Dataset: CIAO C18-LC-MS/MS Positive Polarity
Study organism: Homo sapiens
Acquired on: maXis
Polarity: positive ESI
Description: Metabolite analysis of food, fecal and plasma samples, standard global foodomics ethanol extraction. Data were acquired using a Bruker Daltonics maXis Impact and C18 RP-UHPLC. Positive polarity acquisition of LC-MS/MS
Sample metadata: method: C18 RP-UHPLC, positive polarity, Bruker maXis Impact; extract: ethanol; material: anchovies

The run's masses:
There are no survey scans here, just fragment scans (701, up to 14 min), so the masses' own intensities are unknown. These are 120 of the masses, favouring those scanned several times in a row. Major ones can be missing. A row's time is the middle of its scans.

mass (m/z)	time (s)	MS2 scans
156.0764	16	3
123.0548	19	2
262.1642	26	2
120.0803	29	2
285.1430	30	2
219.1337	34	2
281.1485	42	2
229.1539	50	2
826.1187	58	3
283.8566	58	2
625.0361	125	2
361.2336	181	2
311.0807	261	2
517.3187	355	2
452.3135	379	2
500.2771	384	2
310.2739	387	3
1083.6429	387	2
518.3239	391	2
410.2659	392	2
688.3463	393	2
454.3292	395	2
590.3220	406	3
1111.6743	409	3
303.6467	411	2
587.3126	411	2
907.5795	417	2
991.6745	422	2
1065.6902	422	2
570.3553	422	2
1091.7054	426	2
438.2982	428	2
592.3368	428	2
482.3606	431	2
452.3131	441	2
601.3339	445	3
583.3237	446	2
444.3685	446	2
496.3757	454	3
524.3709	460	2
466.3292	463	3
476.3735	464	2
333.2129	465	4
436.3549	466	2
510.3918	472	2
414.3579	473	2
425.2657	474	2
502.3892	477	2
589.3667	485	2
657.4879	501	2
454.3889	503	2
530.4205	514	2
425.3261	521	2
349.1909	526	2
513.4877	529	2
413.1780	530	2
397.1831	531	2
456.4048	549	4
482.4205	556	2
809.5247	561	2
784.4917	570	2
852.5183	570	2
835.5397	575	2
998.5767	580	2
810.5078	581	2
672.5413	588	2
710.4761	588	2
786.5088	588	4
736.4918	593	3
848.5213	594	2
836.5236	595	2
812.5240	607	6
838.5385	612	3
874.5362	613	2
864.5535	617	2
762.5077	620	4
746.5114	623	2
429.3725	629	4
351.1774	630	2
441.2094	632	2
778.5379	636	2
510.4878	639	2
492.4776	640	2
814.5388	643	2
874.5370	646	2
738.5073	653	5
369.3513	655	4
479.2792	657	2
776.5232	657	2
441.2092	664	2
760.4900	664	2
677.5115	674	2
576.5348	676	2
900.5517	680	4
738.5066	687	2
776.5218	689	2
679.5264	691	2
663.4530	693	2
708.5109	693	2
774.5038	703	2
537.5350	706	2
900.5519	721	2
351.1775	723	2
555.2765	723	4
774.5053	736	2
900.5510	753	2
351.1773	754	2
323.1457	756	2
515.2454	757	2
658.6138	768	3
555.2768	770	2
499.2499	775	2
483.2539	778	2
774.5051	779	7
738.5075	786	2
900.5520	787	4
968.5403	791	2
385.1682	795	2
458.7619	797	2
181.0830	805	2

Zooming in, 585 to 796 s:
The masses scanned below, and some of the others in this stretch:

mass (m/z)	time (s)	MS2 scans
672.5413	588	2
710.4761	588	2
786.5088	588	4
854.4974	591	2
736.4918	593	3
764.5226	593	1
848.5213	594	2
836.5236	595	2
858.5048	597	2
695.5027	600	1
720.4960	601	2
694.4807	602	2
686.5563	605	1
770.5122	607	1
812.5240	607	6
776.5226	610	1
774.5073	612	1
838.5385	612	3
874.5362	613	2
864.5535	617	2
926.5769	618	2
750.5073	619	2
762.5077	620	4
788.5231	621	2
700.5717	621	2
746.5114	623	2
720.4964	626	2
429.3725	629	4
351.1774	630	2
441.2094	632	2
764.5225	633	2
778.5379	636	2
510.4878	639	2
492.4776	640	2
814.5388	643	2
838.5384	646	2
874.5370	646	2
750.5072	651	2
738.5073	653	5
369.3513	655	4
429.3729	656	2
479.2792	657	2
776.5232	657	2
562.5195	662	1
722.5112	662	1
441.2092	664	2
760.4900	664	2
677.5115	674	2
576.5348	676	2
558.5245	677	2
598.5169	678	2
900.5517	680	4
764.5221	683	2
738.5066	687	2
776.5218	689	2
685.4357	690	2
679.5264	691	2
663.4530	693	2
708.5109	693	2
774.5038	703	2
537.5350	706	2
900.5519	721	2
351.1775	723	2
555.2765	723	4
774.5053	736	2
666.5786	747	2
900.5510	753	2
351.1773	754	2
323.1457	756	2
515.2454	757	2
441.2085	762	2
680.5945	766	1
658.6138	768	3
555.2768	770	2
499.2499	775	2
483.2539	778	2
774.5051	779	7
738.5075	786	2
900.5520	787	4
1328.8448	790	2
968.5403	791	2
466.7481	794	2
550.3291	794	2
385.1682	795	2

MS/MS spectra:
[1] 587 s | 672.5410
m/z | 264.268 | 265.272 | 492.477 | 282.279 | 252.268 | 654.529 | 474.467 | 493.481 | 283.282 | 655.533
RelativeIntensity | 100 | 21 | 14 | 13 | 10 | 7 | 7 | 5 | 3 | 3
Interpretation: Fragments are those of a hexosylceramide. Mass fits HexCer 18:1;O2/14:0, C38H73NO8, as [M+H]+. Double-bond positions are not determined.
Peak formulas, by exact mass:
  654.529 C38H72NO7+ (loss of H2O)
  492.477 C32H62NO2+
  474.467 C32H60NO+
  282.279 C18H36NO+
  264.268 C18H34N+
  252.268 C17H34N+

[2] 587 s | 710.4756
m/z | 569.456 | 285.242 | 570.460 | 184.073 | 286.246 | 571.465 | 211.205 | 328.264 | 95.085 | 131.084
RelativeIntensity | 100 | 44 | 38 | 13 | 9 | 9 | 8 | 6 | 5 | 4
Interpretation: Ion formula C39H69NO8P+; adduct and structure open. Likely class: Glycerophospholipids.
Peak formulas, by exact mass:
  569.456 C37H61O4+
  328.264 C22H34NO+
  285.242 C17H33O3+
  211.205 C14H27O+
  131.084 C10H11+
  95.085 C7H11+

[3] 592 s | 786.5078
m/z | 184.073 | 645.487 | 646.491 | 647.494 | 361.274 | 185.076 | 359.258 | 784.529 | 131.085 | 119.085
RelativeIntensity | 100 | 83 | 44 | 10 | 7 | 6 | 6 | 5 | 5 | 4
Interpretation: Ion formula C45H73NO8P+; adduct and structure open. Likely class: Glycerophospholipids.
Peak formulas, by exact mass:
  645.487 C43H65O4+
  361.274 C23H37O3+
  359.258 C23H35O3+
  131.085 C10H11+
  119.085 C9H11+

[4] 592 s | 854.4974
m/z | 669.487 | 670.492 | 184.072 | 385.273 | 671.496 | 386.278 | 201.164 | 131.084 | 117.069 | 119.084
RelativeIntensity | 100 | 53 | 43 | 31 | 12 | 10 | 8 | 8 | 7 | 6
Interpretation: Lipid: PS 42:11 (C48H72NO10P, [M+H]+).
Peak formulas, by exact mass:
  669.487 C45H65O4+
  385.273 C25H37O3+
  201.164 C15H21+
  131.084 C10H11+
  119.084 C9H11+
  117.069 C9H9+

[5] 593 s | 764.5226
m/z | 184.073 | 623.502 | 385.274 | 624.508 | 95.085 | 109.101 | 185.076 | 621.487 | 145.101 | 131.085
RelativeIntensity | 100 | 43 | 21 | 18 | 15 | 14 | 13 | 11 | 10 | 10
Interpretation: Ion formula C43H75NO8P+; adduct and structure open. Likely class: Glycerophospholipids.
Peak formulas, by exact mass:
  623.502 C41H67O4+
  621.487 C41H65O4+
  385.274 C25H37O3+
  145.101 C11H13+
  131.085 C10H11+
  109.101 C8H13+
  95.085 C7H11+

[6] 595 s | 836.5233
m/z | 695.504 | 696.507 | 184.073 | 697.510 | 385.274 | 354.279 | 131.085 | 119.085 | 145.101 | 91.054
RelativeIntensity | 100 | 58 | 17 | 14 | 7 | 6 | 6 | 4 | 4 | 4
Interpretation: Ion formula C49H75NO8P+; adduct and structure open. Likely class: Glycerophospholipids.
Peak formulas, by exact mass:
  695.504 C47H67O4+
  385.274 C25H37O3+
  354.279 C24H36NO+
  145.101 C11H13+
  131.085 C10H11+
  119.085 C9H11+

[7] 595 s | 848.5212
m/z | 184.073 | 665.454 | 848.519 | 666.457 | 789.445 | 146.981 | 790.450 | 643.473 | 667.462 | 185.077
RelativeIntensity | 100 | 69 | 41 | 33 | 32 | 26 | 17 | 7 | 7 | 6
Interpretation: Ion formula C48H76NNaO8P+; adduct and structure open. Likely class: Glycerophospholipids.
Peak formulas, by exact mass:
  848.519 precursor
  790.450 C45H68NaO8P+•
  789.445 C45H67NaO8P+ (loss of C3H9N)
  146.981 C2H5NaO4P+

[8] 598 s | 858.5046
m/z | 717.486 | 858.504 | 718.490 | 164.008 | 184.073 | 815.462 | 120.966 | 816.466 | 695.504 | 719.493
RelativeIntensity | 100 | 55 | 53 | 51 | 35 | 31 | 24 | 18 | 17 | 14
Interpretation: Tentative composition C49H74NNaO8P+. Likely class: Glycerophospholipids.
Peak formulas, by exact mass:
  858.504 precursor
  816.466 C47H70NaO8P+•
  815.462 C47H69NaO8P+ (loss of C2H5N)
  718.490 C43H70NNaO4P+
  695.504 C47H67O4+
  164.008 C2H8NNaO4P+

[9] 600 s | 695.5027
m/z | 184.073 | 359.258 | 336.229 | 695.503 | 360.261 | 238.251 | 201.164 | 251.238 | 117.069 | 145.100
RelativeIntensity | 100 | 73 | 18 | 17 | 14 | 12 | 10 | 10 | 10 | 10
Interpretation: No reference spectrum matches. No formula scored well. Fragments with one fitting formula: 117.069 C9H9+.

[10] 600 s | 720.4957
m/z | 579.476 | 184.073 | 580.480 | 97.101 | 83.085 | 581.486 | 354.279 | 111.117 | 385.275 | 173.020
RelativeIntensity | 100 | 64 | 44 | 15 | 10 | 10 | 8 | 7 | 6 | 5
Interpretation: Ion formula C41H71NO7P+; adduct and structure open. Likely class: Glycerophospholipids.
Peak formulas, by exact mass:
  579.476 C39H63O3+
  354.279 C24H36NO+
  173.020 C3H10O6P+
  111.117 C8H15+
  97.101 C7H13+
  83.085 C6H11+

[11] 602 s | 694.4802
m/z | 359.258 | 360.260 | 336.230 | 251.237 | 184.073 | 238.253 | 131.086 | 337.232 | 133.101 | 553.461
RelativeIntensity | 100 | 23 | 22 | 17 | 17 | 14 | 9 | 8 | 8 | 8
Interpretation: Ion formula C39H69NO7P+; adduct and structure open. Likely class: Glycerophospholipids.
Peak formulas, by exact mass:
  553.461 C37H61O3+
  359.258 C23H35O3+
  336.230 C16H35NO4P+
  251.237 C17H31O+
  238.253 C16H32N+
  133.101 C10H13+
  131.086 C10H11+

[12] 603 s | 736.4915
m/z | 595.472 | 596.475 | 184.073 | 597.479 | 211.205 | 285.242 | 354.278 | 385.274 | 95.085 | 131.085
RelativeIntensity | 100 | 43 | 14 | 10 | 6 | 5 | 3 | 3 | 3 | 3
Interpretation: Ion formula C41H71NO8P+; adduct and structure open. Likely class: Glycerophospholipids.
Peak formulas, by exact mass:
  595.472 C39H63O4+
  285.242 C17H33O3+
  211.205 C14H27O+

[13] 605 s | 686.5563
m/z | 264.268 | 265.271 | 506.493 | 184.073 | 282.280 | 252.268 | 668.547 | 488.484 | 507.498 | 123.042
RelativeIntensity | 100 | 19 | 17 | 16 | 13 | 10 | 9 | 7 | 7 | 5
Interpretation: hexosylceramide; HexCer 18:1;O2/15:0; C39H75NO8; [M+H]+.
Peak formulas, by exact mass:
  506.493 C33H64NO2+
  264.268 C18H34N+
  252.268 C17H34N+

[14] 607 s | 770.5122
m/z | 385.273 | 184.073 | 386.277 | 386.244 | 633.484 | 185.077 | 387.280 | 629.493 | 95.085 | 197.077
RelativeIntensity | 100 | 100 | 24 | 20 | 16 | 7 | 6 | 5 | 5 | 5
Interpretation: Tentative composition C45H73NO7P+.
Peak formulas, by exact mass:
  629.493 C43H65O3+
  386.244 C20H37NO4P+
  385.273 C25H37O3+
  95.085 C7H11+

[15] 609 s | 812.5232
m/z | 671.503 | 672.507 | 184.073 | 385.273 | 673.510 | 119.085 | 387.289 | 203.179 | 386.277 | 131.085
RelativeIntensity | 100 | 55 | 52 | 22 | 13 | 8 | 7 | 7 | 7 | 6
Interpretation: Ion formula C47H75NO8P+; adduct and structure open. Likely class: Glycerophospholipids.
Peak formulas, by exact mass:
  671.503 C45H67O4+
  387.289 C25H39O3+
  385.273 C25H37O3+
  203.179 C15H23+
  131.085 C10H11+
  119.085 C9H11+

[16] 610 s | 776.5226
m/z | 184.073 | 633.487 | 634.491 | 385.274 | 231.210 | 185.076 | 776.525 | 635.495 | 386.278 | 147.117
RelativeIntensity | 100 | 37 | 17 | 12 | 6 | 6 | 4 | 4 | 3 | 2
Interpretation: Level 3: PC 36:7 | C44H74NO8P | [M+H]+. Only the total of carbons and double bonds is known.
Peak formulas, by exact mass:
  776.525 precursor
  633.487 C42H65O4+
  385.274 C25H37O3+
  231.210 C17H27+

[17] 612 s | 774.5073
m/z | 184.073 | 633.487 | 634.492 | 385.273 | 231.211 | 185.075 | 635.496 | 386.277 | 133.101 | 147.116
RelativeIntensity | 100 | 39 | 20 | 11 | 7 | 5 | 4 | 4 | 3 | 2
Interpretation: Level 4: C44H73NO8P+.
Peak formulas, by exact mass:
  633.487 C42H65O4+
  385.273 C25H37O3+
  231.211 C17H27+

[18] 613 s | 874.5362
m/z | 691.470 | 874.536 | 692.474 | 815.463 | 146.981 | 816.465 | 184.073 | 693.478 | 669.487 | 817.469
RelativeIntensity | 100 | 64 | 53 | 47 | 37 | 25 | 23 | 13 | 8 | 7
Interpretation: Lipid PC 42:11 (C50H78NO8P, [M+Na]+); chains and positions are not fixed.
Peak formulas, by exact mass:
  874.536 precursor
  816.465 C47H70NaO8P+•
  815.463 C47H69NaO8P+ (loss of C3H9N)
  669.487 C45H65O4+
  146.981 C2H5NaO4P+

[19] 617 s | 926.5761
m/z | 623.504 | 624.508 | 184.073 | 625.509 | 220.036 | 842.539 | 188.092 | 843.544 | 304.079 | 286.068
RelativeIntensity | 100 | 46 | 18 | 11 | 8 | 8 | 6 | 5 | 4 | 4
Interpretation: [M+H]+ of C49H84NO13P; a weak lead is CCC=CCC=CCC=CCC=CCC=CCC=CCCC(=O)OC(COC(=O)CCCCCCCCCCCCCCC)COP(=O)(O)OCCNCC1(O)OCC(O)C(O)C1O or something close to it. Likely class: Glycerophospholipids.
Peak formulas, by exact mass:
  623.504 C41H67O4+
  220.036 C7H11NO5P+
  188.092 C8H14NO4+

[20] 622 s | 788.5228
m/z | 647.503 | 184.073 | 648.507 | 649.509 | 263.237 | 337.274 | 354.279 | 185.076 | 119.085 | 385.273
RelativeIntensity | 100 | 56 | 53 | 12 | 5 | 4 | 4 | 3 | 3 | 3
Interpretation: Ion formula C45H75NO8P+; adduct and structure open.
Peak formulas, by exact mass:
  647.503 C43H67O4+
  354.279 C24H36NO+
  263.237 C18H31O+

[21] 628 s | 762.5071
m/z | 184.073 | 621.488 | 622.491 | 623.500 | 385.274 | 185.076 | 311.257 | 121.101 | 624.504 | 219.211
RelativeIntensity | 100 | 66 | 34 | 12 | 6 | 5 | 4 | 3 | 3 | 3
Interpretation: Ion formula C43H73NO8P+; adduct and structure open. Likely class: Glycerophospholipids.
Peak formulas, by exact mass:
  623.500 C41H67O4+
  621.488 C41H65O4+
  385.274 C25H37O3+
  311.257 C19H35O3+

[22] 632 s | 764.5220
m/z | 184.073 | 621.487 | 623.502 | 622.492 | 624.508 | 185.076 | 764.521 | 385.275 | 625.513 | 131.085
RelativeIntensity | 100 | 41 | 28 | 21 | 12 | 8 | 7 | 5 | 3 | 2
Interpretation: Ion formula C43H75NO8P+; adduct and structure open. Likely class: Glycerophospholipids.
Peak formulas, by exact mass:
  764.521 precursor
  623.502 C41H67O4+
  621.487 C41H65O4+

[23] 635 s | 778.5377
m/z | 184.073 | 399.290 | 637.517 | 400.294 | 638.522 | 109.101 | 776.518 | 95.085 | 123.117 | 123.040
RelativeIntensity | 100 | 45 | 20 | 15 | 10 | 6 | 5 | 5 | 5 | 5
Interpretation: Ion formula C44H77NO8P+; adduct and structure open. Likely class: Glycerophospholipids.
Peak formulas, by exact mass:
  637.517 C42H69O4+
  399.290 C26H39O3+
  123.117 C9H15+
  109.101 C8H13+
  95.085 C7H11+

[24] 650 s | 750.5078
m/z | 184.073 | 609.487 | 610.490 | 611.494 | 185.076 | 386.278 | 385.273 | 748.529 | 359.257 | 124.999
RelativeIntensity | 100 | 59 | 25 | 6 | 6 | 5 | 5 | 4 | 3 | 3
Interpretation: Ion formula C42H73NO8P+; adduct and structure open. Likely class: Glycerophospholipids.
Peak formulas, by exact mass:
  609.487 C40H65O4+
  385.273 C25H37O3+

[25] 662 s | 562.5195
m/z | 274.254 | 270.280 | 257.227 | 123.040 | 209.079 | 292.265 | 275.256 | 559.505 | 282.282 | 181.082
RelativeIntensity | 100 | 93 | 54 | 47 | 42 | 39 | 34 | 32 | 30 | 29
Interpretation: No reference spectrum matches. No formula scored well.

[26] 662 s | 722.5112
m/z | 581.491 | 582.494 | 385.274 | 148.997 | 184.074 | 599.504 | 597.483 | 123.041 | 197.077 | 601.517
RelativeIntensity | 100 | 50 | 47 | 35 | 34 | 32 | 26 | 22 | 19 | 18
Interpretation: Tentative composition C41H73NO7P+.

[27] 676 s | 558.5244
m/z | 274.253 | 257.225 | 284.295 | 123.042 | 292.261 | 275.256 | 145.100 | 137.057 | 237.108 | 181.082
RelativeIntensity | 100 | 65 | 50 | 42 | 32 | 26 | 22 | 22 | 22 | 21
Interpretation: Tentative composition C37H68NO2+.

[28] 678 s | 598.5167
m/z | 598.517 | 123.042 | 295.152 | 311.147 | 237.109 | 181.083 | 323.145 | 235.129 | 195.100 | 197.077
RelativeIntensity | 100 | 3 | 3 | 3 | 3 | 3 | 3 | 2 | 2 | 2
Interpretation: Ion formula C37H69NNaO3+; adduct and structure open. This ion alone may not settle the call.

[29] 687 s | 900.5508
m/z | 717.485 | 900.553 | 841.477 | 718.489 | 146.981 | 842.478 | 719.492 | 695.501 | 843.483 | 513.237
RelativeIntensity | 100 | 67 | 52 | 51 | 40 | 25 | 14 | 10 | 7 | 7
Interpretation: Lipid PC 44:12 (C52H80NO8P, [M+Na]+); chains and positions are not fixed.
Peak formulas, by exact mass:
  900.553 precursor
  841.477 C49H71NaO8P+ (loss of C3H9N)
  146.981 C2H5NaO4P+

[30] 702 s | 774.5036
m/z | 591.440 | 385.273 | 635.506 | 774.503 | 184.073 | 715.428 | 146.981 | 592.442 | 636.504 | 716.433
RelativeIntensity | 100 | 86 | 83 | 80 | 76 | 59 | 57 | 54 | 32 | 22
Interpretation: Ion C42H74NNaO8P+, likely [M+Na]+ of C42H74NO8P; structure open. Likely class: Glycerophospholipids.
Peak formulas, by exact mass:
  774.503 precursor
  715.428 C39H65NaO8P+ (loss of C3H9N)
  592.442 C33H64NNaO4P+
  591.440 C39H59O4+
  385.273 C25H37O3+
  146.981 C2H5NaO4P+

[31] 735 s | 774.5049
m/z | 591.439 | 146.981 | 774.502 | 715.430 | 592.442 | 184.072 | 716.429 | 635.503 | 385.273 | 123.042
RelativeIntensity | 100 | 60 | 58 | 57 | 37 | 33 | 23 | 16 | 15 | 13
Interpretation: Ion C42H74NNaO8P+, likely [M+Na]+ of C42H74NO8P; structure open. Likely class: Glycerophospholipids.
Peak formulas, by exact mass:
  774.502 precursor
  715.430 C39H65NaO8P+ (loss of C3H9N)
  635.503 C38H70NO4P+•
  591.439 C39H59O4+
  385.273 C25H37O3+
  146.981 C2H5NaO4P+
  123.042 C5H8NaO2+

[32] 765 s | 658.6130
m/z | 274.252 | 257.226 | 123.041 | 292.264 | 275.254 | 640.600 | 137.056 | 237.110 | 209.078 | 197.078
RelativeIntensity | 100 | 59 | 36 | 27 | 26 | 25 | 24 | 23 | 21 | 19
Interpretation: Ion C43H80NO3+, likely [M+H]+ of C43H79NO3; structure open.

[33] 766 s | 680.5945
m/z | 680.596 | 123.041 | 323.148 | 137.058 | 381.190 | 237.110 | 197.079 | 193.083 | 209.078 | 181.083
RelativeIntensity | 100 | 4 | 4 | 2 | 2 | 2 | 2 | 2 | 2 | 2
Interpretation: Appears at about the same time as scan 32, and the two masses fit one molecule, C43H79NO3, as [M+H]+ there and [M+Na]+ here. So this ion is probably C43H79NNaO3+.

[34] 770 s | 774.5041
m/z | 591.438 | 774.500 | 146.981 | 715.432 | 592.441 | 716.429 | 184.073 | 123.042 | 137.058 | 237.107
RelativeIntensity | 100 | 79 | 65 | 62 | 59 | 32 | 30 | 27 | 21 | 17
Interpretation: Ion C42H74NNaO8P+, likely [M+Na]+ of C42H74NO8P; structure open. Likely class: Glycerophospholipids.
Peak formulas, by exact mass:
  774.500 precursor
  715.432 C39H65NaO8P+ (loss of C3H9N)
  146.981 C2H5NaO4P+
  137.058 C6H10NaO2+
  123.042 C5H8NaO2+

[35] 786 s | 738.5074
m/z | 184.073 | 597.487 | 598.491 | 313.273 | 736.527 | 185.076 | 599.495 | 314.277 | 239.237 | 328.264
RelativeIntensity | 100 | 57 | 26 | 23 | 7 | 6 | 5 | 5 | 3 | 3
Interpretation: Ion formula C41H73NO8P+; adduct and structure open. Likely class: Glycerophospholipids.
Peak formulas, by exact mass:
  597.487 C39H65O4+
  313.273 C19H37O3+

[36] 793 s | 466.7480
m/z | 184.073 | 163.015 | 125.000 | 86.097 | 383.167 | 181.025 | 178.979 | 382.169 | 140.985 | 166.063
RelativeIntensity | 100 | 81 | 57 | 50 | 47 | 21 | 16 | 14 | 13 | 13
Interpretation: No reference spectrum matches. No formula scored well. Fragments with one fitting formula: 86.097 C5H12N+.

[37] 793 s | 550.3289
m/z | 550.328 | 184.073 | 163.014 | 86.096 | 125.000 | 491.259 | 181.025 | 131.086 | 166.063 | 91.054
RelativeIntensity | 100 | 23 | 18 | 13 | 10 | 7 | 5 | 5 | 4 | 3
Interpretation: Tentative composition C30H49NO6P+. Likely class: Glycerophospholipids.
Peak formulas, by exact mass:
  550.328 precursor
  181.025 C5H10O5P+
  166.063 C5H13NO3P+
  163.014 C5H8O4P+
  131.086 C10H11+
  125.000 C2H6O4P+
  91.054 C7H7+
  86.096 C5H12N+

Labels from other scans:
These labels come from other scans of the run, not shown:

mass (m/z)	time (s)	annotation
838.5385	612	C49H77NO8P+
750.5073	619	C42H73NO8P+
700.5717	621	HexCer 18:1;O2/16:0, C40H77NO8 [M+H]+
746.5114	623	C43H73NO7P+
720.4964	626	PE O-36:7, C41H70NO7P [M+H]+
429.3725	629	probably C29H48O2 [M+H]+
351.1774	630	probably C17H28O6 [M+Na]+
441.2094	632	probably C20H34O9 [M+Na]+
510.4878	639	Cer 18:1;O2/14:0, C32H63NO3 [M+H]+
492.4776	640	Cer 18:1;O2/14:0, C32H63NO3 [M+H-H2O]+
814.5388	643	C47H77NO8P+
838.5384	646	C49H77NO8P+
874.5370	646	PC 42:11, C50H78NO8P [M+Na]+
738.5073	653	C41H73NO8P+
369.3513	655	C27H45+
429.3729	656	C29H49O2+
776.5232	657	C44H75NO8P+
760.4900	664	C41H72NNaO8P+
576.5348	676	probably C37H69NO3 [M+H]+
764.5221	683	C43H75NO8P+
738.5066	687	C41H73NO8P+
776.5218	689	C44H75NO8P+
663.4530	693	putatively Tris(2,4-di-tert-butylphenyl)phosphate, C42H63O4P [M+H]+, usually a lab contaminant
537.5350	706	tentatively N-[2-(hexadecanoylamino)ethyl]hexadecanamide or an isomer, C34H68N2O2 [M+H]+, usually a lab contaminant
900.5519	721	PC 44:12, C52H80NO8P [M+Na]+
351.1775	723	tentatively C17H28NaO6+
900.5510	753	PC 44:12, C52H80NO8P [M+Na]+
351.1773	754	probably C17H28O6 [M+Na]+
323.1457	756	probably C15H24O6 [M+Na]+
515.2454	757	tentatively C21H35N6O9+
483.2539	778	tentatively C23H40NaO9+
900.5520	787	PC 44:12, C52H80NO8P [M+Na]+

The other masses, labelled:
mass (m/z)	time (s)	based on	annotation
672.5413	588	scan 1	HexCer 18:1;O2/14:0, C38H73NO8 [M+H]+
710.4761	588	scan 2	C39H69NO8P+
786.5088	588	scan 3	C45H73NO8P+
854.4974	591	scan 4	PS 42:11, C48H72NO10P [M+H]+
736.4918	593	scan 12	C41H71NO8P+
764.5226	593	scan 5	C43H75NO8P+
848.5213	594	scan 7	C48H76NNaO8P+
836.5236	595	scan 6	C49H75NO8P+
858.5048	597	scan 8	tentatively C49H74NNaO8P+
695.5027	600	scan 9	unlabelled
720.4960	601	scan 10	C41H71NO7P+
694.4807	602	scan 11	C39H69NO7P+
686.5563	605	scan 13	HexCer 18:1;O2/15:0, C39H75NO8 [M+H]+
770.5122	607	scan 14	tentatively C45H73NO7P+
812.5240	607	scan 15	C47H75NO8P+
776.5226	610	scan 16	PC 36:7, C44H74NO8P [M+H]+
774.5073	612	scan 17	C44H73NO8P+
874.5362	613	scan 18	PC 42:11, C50H78NO8P [M+Na]+
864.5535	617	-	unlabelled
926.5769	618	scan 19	tentatively CCC=CCC=CCC=CCC=CCC=CCC=CCCC(=O)OC(COC(=O)CCCCCCCCCCCCCCC)COP(=O)(O)OCCNCC1(O)OCC(O)C(O)C1O or an isomer, C49H84NO13P [M+H]+
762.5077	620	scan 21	C43H73NO8P+
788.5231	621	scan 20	C45H75NO8P+
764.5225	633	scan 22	C43H75NO8P+
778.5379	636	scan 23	C44H77NO8P+
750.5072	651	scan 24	C42H73NO8P+
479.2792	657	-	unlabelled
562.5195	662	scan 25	unlabelled
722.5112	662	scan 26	tentatively C41H73NO7P+
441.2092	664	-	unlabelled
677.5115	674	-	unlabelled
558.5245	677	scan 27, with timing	probably [M+H-H2O]+ of the molecule that gives 576.5348 (C37H69NO3)
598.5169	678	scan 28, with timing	probably [M+Na]+ of the molecule that gives 576.5348 (C37H69NO3)
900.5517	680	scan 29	PC 44:12, C52H80NO8P [M+Na]+
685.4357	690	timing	probably [M+Na]+ of the molecule that gives 663.4530 (putatively Tris(2,4-di-tert-butylphenyl)phosphate), usually a lab contaminant
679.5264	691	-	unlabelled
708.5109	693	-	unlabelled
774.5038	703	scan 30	probably C42H74NO8P [M+Na]+
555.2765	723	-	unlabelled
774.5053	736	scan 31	probably C42H74NO8P [M+Na]+
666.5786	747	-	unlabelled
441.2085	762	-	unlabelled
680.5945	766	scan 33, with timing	probably [M+Na]+ of the molecule that gives 658.6138 (C43H79NO3)
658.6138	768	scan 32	probably C43H79NO3 [M+H]+
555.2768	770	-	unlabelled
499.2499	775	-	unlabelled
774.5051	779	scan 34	probably C42H74NO8P [M+Na]+
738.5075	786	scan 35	C41H73NO8P+
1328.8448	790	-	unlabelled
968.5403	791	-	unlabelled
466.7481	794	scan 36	unlabelled
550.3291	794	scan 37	tentatively C30H49NO6P+
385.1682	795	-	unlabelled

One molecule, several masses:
- At 676 s, 3 masses probably come from one molecule, C37H69NO3: 576.5348 [M+H]+, 598.5169 [M+Na]+ and 558.5245 [M+H-H2O]+.
- At 693 s, 2 masses probably come from one molecule, putatively Tris(2,4-di-tert-butylphenyl)phosphate (C42H63O4P), usually a lab contaminant: 663.4530 [M+H]+ and 685.4357 [M+Na]+.
- At 768 s, 2 masses probably come from one molecule, C43H79NO3: 658.6138 [M+H]+ and 680.5945 [M+Na]+.